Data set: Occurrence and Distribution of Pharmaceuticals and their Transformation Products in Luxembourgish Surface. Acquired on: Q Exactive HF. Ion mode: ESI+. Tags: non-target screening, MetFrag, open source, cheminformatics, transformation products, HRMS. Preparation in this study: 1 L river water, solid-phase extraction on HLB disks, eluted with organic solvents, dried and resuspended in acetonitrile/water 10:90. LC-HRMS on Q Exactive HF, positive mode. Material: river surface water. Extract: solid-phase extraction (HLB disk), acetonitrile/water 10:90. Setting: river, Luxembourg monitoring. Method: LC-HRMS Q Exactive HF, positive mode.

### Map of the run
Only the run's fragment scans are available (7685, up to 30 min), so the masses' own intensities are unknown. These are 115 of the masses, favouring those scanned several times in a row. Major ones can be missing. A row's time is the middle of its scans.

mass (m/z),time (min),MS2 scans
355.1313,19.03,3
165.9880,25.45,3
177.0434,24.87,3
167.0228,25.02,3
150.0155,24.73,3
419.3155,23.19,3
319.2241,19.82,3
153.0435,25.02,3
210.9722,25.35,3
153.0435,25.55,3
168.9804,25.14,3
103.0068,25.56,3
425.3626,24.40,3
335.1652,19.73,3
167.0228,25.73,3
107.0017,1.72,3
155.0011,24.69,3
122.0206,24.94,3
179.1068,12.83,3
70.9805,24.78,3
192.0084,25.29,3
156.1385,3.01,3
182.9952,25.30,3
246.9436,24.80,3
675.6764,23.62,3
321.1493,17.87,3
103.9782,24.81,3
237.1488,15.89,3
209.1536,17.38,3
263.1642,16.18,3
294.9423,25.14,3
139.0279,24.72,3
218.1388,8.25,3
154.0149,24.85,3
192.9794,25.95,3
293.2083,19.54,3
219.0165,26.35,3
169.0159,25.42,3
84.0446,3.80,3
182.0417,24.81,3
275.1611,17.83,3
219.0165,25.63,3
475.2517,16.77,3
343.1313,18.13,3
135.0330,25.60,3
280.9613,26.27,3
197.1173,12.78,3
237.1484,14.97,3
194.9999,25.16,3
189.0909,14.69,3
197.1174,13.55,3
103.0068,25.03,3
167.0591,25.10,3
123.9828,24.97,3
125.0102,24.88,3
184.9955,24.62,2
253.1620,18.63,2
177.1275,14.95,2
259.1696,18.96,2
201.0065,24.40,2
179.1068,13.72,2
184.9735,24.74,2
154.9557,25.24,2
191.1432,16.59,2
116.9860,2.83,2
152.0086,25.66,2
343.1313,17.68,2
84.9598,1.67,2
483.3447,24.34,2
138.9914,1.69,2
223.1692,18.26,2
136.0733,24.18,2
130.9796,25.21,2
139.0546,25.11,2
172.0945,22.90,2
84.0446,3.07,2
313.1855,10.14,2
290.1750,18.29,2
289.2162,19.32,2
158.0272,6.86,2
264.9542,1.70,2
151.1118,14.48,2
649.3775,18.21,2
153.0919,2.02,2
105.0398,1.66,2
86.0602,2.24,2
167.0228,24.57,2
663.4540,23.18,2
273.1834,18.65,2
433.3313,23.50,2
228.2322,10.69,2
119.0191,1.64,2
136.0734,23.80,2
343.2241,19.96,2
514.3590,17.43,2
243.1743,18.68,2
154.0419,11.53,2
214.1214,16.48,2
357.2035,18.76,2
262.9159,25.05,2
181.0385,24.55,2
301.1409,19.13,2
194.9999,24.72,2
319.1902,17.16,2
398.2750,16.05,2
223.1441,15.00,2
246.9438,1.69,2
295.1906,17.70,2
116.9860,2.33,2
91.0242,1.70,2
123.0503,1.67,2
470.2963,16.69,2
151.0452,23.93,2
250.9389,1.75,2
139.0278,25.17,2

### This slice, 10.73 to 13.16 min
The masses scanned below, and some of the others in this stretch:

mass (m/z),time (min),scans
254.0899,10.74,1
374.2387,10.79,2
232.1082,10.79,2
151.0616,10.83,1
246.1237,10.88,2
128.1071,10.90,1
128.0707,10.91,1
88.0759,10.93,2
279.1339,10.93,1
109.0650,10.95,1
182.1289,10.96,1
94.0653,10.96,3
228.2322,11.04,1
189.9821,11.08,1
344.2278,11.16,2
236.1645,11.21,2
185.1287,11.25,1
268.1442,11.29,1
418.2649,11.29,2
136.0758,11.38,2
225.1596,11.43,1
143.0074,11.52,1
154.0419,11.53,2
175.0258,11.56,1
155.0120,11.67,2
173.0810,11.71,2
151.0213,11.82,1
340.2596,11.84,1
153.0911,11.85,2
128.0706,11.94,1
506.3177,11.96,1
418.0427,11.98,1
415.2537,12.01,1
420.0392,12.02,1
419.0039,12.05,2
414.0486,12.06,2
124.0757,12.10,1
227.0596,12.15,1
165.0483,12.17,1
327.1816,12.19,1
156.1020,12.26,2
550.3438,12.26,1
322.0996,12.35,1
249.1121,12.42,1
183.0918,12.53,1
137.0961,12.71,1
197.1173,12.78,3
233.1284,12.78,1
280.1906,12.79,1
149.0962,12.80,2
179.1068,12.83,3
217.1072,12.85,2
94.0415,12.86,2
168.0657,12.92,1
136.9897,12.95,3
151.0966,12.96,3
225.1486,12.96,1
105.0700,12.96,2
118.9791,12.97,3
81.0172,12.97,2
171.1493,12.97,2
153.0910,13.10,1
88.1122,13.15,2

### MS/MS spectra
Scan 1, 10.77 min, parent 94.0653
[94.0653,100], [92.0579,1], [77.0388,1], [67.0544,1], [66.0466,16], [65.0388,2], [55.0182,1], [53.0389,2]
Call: The ion is C6H8N+. Estimated probability 1.00. Likely class: Benzene and substituted derivatives.
Peaks:
  53.0389 C4H5+ loss of C2H3N
  65.0388 C5H5+ loss of CH3N
  77.0388 C6H5+ loss of NH3

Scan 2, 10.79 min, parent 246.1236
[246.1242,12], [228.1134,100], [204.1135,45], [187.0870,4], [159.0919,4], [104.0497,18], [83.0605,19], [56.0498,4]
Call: C13H15N3O2, seen as [M+H]+. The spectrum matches 4-Acetamidoantipyrine, CC(=O)Nc1c(C)n(C)n(-c2ccccc2)c1=O (MSI level 2). Compound class: Azoles.
Peaks:
  56.0498 C3H6N+
  83.0605 C4H7N2+
  104.0497 C7H6N+
  159.0919 C10H11N2+ loss of C3H5NO2
  187.0870 C11H11N2O+ loss of C2H5NO
  204.1135 C11H14N3O+ loss of C2H2O
  228.1134 C13H14N3O+ loss of H2O
  246.1242 precursor

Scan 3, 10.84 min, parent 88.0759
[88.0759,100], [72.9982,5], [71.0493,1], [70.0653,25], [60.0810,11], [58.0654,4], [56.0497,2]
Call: C4H10NO+; most likely C4H9NO as [M+H]+. No structure assigned. Estimated probability 0.79.
Peaks:
  56.0497 C3H6N+ loss of CH4O
  58.0654 C3H8N+ loss of CH2O
  60.0810 C3H10N+ loss of CO
  70.0653 C4H8N+ loss of H2O
  71.0493 C4H7O+ loss of NH3
  88.0759 precursor
Candidates for C4H9NO [M+H]+, with the chance of each:
  4% 2-methylazetidin-2-ol, CC1(O)CCN1
  4% 3-aminobut-3-en-2-ol, C=C(N)C(C)O
  3% 1-imino-2-methylpropan-2-ol, CC(C)(O)C=N
  89% other

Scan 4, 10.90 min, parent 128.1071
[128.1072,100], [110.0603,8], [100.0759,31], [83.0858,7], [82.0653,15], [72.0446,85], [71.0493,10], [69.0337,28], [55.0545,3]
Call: The ion is C7H14NO+. Estimated probability 1.00.
Peaks:
  69.0337 C4H5O+ loss of C3H9N
  71.0493 C4H7O+ loss of C3H7N
  72.0446 C3H6NO+ loss of C4H8
  82.0653 C5H8N+ loss of C2H6O
  83.0858 C6H11+ loss of CH3NO
  100.0759 C5H10NO+ loss of C2H4
  128.1072 precursor

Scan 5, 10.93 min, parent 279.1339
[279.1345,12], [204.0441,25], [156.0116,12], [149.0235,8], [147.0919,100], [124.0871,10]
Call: [M+H]+ of C14H18N2O4, probably alpha-ribazole, Cc1cc2ncn(C3OC(CO)C(O)C3O)c2cc1C. Estimated probability 0.74. Likely class: Nucleoside and nucleotide analogues.
Peaks:
  147.0919 C9H11N2+
  149.0235 C8H5O3+
  279.1345 precursor
Candidates for C14H18N2O4 [M+H]+, with the chance of each:
  74% alpha-ribazole, Cc1cc2ncn(C3OC(CO)C(O)C3O)c2cc1C
  26% other

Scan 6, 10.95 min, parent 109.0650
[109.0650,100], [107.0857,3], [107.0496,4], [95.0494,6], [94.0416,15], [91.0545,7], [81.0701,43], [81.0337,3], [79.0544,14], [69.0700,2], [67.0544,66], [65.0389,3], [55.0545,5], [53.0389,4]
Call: The ion is C7H9O+. Estimated probability 1.00.
Peaks:
  53.0389 C4H5+ loss of C3H4O
  55.0545 C4H7+ loss of C3H2O
  65.0389 C5H5+ loss of C2H4O
  67.0544 C5H7+ loss of C2H2O
  79.0544 C6H7+ loss of CH2O
  81.0337 C5H5O+ loss of C2H4
  81.0701 C6H9+ loss of CO
  91.0545 C7H7+ loss of H2O
  94.0416 C6H6O+•
  95.0494 C6H7O+ loss of CH2
  109.0650 precursor

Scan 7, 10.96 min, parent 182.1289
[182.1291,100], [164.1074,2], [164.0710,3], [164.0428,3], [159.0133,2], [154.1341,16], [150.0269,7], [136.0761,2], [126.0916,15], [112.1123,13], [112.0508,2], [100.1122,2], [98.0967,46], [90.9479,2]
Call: The ion is C9H16N3O+. Estimated probability 0.98.
Peaks:
  98.0967 C6H12N+ loss of C3H4N2O
  100.1122 C6H14N+ loss of C3H2N2O
  112.0508 C4H6N3O+ loss of C5H10
  112.1123 C7H14N+ loss of C2H2N2O
  126.0916 C7H12NO+ loss of C2H4N2
  136.0761 C8H10NO+ loss of CH6N2
  154.1341 C8H16N3+ loss of CO
  182.1291 precursor

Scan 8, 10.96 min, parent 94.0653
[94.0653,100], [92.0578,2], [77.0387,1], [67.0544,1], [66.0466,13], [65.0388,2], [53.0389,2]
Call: The ion is C6H8N+. Estimated probability 1.00. Likely class: Benzene and substituted derivatives.
Peaks:
  53.0389 C4H5+ loss of C2H3N
  65.0388 C5H5+ loss of CH3N
  67.0544 C5H7+ loss of HCN
  77.0387 C6H5+ loss of NH3
  94.0653 precursor

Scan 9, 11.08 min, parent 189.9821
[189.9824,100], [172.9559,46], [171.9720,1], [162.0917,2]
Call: The ion is C7H6Cl2NO+. Estimated probability 1.00. Likely class: Benzene and substituted derivatives.
Peaks:
  172.9559 C7H3Cl2O+ loss of NH3
  189.9824 precursor

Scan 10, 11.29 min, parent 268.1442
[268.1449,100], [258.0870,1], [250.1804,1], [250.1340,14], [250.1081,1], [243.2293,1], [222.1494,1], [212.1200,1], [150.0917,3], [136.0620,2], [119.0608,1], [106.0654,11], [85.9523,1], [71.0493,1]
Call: C16H18N3O+; most likely C16H17N3O as [M+H]+. No structure assigned. Estimated probability 0.92.
Peaks:
  71.0493 C4H7O+
  106.0654 C7H8N+
  119.0608 C7H7N2+
  150.0917 C9H12NO+
  250.1340 C16H16N3+ loss of H2O
  268.1449 precursor

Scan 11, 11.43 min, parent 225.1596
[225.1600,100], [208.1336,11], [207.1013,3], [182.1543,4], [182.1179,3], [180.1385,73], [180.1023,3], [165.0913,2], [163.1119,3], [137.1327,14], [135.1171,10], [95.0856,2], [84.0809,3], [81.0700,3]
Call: The ion is C12H21N2O2+. Estimated probability 1.00.
Peaks:
  81.0700 C6H9+
  84.0809 C5H10N+
  135.1171 C10H15+ loss of C2H6N2O2
  137.1327 C10H17+ loss of C2H4N2O2
  163.1119 C11H15O+ loss of CH6N2O
  180.1023 C10H14NO2+ loss of C2H7N
  180.1385 C11H18NO+ loss of CH3NO
  182.1179 C10H16NO2+ loss of C2H5N
  182.1543 C11H20NO+ loss of HNCO
  208.1336 C12H18NO2+ loss of NH3
  225.1600 precursor

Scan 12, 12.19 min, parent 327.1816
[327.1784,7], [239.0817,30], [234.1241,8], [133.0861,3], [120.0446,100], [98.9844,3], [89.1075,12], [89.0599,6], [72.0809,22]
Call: C18H23N4O2+; most likely C18H22N4O2 as [M+H]+. No structure assigned. Estimated probability 0.93. Likely class: Benzene and substituted derivatives.
Peaks:
  72.0809 C4H10N+
  89.1075 C4H13N2+
  120.0446 C7H6NO+
  234.1241 C12H16N3O2+ loss of C6H7N
  239.0817 C14H11N2O2+ loss of C4H12N2
  327.1784 precursor

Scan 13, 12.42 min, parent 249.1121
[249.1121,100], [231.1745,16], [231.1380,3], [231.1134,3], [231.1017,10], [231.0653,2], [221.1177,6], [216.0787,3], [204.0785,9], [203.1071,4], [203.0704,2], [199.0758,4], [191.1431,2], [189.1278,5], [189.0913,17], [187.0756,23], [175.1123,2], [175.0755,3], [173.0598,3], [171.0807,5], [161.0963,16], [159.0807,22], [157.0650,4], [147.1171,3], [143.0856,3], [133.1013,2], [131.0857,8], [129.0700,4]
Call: The ion is C14H17O4+. Estimated probability 1.00.
Peaks:
  129.0700 C10H9+
  131.0857 C10H11+
  133.1013 C10H13+
  143.0856 C11H11+
  147.1171 C11H15+
  157.0650 C11H9O+ loss of C3H8O3
  159.0807 C11H11O+ loss of C3H6O3
  161.0963 C11H13O+ loss of C3H4O3
  171.0807 C12H11O+ loss of C2H6O3
  173.0598 C11H9O2+ loss of C3H8O2
  175.0755 C11H11O2+ loss of C3H6O2
  175.1123 C12H15O+ loss of C2H2O3
  187.0756 C12H11O2+ loss of C2H6O2
  189.0913 C12H13O2+ loss of C2H4O2
  199.0758 C13H11O2+
  203.0704 C12H11O3+ loss of C2H6O
  203.1071 C13H15O2+ loss of CH2O2
  204.0785 C12H12O3+•
  216.0787 C13H12O3+•
  221.1177 C13H17O3+ loss of CO
  231.1017 C14H15O3+ loss of H2O
  249.1121 precursor

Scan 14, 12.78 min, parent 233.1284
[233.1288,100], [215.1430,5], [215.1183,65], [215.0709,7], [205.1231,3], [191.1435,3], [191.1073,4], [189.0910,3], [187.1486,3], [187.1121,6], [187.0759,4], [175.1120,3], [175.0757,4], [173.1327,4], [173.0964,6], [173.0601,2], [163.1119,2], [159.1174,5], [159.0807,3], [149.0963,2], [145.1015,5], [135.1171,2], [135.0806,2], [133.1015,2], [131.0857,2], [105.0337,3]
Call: C13H17N2O2+; most likely C13H16N2O2 as [M+H]+. No structure assigned. Estimated probability 0.94.
Peaks:
  145.1015 C11H13+ loss of C2H4N2O2
  159.0807 C11H11O+ loss of C2H6N2O
  159.1174 C12H15+ loss of CH2N2O2
  173.0964 C12H13O+ loss of CH4N2O
  175.0757 C11H11O2+ loss of C2H6N2
  187.0759 C12H11O2+ loss of CH6N2
  189.0910 C12H13O2+ loss of CH4N2
  191.1073 C12H15O2+ loss of CH2N2
  215.1183 C13H15N2O+ loss of H2O
  233.1288 precursor
Candidates for C13H16N2O2 [M+H]+, with the chance of each:
  14% Pirmagrel, O=C(O)CCCCCc1cccc2cncn12
  86% other

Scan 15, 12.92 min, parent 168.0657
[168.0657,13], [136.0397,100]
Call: The ion is C8H10NO3+. Estimated probability 1.00.
Peaks:
  136.0397 C7H6NO2+ loss of CH4O
  168.0657 precursor

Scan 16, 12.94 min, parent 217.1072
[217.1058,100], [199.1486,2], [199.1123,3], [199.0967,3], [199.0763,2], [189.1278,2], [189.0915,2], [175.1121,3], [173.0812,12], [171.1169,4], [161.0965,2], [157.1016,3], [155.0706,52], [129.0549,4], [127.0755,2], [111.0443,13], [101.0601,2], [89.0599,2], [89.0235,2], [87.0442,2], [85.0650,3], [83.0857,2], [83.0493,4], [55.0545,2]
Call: Candidate ion formulas, none certain: C10H17O5+ 0.87. Assuming C10H17O5+: assigned product ions: 199.0967 C10H15O4+, 173.0812 C8H13O4+, 155.0706 C8H11O3+, 129.0549 C6H9O3+, 127.0755 C7H11O2+, 111.0443 C6H7O2+, 101.0601 C5H9O2+, 85.0650 C5H9O+, 83.0857 C6H11+, 83.0493 C5H7O+. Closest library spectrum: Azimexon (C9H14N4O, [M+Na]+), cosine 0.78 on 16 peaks; too weak to name it.

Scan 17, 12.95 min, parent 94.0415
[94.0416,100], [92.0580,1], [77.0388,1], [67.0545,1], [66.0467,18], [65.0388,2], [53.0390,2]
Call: Mass differences fit CO to 66.0467. By mass alone: 65.0388 C5H5+, 53.0390 C4H5+. Formula: undetermined. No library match.

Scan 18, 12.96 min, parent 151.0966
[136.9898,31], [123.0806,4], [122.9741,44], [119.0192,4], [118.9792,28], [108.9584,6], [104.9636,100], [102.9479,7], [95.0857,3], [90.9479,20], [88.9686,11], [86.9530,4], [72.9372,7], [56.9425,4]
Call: C6H15O4+; most likely C6H14O4 as [M+H]+. No structure assigned. Much of the strong signal is not assigned to this ion.

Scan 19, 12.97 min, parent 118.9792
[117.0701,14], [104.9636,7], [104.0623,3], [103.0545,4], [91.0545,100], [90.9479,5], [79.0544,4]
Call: Formula: undetermined. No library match.

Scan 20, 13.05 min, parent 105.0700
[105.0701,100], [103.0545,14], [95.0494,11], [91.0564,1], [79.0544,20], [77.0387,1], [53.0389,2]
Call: The ion is C8H9+.

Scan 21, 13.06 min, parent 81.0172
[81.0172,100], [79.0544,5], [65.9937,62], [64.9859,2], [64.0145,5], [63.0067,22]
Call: Mass differences fit H2O to 63.0067. Formula: undetermined. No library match.

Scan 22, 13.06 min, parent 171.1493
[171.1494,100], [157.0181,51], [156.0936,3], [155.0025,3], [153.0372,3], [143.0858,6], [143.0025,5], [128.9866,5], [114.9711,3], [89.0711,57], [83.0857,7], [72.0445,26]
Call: Tentatively 3-Cyclohexyl-1,1-dimethylurea, CN(C)C(=O)NC1CCCCC1 (C9H18N2O, [M+H]+). Estimated probability 0.52.
Peaks:
  72.0445 C3H6NO+ loss of C6H13N
  83.0857 C6H11+ loss of C3H8N2O
  89.0711 C3H9N2O+ loss of C6H10
  171.1494 precursor
Candidates for C9H18N2O [M+H]+, with the chance of each:
  52% 3-Cyclohexyl-1,1-dimethylurea, CN(C)C(=O)NC1CCCCC1
  48% other

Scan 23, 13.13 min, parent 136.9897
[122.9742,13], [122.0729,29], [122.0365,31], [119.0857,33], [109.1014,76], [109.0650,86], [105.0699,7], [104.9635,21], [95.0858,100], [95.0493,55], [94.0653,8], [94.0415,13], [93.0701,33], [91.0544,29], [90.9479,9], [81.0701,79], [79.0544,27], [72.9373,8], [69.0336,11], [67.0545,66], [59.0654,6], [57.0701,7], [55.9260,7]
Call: Probably not a sample metabolite as such: iron adduct ion, FeC2H9O3+. A better scan would help confirm this. Estimated probability 0.95.

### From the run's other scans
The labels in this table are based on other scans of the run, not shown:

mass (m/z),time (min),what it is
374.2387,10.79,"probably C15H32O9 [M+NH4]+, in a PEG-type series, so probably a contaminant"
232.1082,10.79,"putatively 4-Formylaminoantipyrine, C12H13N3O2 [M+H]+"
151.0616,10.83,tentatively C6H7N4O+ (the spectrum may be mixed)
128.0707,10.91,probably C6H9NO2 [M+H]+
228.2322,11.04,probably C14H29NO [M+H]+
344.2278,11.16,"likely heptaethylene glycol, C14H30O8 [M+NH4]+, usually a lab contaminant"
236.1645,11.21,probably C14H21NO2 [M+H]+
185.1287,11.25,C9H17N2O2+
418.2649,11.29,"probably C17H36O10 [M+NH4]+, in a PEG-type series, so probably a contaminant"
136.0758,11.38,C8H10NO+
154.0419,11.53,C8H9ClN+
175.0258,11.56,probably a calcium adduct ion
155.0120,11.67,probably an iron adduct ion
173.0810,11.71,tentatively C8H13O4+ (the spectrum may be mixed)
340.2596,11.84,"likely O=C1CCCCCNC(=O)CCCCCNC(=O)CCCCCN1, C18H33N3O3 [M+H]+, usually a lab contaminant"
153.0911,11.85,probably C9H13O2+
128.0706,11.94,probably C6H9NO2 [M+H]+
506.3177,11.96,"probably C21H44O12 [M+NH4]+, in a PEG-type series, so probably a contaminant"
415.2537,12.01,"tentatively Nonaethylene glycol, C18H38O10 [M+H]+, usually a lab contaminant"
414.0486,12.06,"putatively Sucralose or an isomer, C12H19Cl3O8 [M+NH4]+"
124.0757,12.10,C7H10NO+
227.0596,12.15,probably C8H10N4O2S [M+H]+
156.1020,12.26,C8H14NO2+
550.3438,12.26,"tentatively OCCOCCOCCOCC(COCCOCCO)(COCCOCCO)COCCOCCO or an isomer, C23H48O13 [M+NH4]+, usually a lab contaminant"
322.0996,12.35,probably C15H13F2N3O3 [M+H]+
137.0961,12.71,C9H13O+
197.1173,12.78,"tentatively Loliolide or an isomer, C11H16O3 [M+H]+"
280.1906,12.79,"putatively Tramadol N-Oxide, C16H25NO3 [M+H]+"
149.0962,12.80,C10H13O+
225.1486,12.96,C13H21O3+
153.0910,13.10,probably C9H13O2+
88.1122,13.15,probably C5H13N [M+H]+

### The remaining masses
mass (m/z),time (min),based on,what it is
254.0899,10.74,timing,probably [M+Na]+ of the molecule that gives 232.1082 (putatively 4-Formylaminoantipyrine)
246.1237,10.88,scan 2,"putatively 4-Acetamidoantipyrine, C13H15N3O2 [M+H]+"
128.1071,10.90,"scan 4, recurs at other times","C7H14NO+ (perhaps background, or a peak's tail)"
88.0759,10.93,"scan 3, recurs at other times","probably C4H9NO [M+H]+ (perhaps background, or a peak's tail)"
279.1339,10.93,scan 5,"likely alpha-ribazole, C14H18N2O4 [M+H]+"
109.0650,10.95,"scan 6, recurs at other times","C7H9O+ (perhaps background, or a peak's tail)"
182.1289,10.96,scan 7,C9H16N3O+
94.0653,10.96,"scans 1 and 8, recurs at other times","C6H8N+ (perhaps background, or a peak's tail)"
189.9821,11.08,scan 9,C7H6Cl2NO+
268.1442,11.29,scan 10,probably C16H17N3O [M+H]+
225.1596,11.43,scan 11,C12H21N2O2+
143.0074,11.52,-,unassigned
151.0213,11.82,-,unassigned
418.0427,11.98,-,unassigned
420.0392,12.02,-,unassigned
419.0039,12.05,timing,probably [M+Na]+ of the molecule that gives 414.0486 (putatively Sucralose or an isomer)
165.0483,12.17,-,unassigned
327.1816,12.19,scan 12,probably C18H22N4O2 [M+H]+
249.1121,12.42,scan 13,C14H17O4+
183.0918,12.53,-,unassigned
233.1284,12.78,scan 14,probably C13H16N2O2 [M+H]+
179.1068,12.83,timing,probably [M+H-H2O]+ of the molecule that gives 197.1173 (tentatively Loliolide or an isomer)
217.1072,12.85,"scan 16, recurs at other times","unassigned (perhaps background, or a peak's tail)"
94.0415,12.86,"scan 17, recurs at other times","unassigned (perhaps background, or a peak's tail)"
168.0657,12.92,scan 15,C8H10NO3+
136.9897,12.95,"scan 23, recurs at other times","probably an iron adduct ion (perhaps background, or a peak's tail)"
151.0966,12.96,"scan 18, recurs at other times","probably C6H14O4 [M+H]+ (the spectrum may be mixed) (perhaps background, or a peak's tail)"
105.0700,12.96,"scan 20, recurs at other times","probably C8H9+ (perhaps background, or a peak's tail)"
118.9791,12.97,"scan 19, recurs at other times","unassigned (perhaps background, or a peak's tail)"
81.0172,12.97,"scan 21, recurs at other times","unassigned (perhaps background, or a peak's tail)"
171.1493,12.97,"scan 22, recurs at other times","tentatively 3-Cyclohexyl-1,1-dimethylurea, C9H18N2O [M+H]+ (perhaps background, or a peak's tail)"

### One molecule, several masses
- At 10.79 min, 2 masses probably come from one molecule, putatively 4-Formylaminoantipyrine (C12H13N3O2): 232.1082 [M+H]+ and 254.0899 [M+Na]+.
- At 12.06 min, 2 masses probably come from one molecule, putatively Sucralose or an isomer (C12H19Cl3O8): 414.0486 [M+NH4]+ and 419.0039 [M+Na]+.
- At 12.78 min, 2 masses probably come from one molecule, tentatively Loliolide or an isomer (C11H16O3): 197.1173 [M+H]+ and 179.1068 [M+H-H2O]+.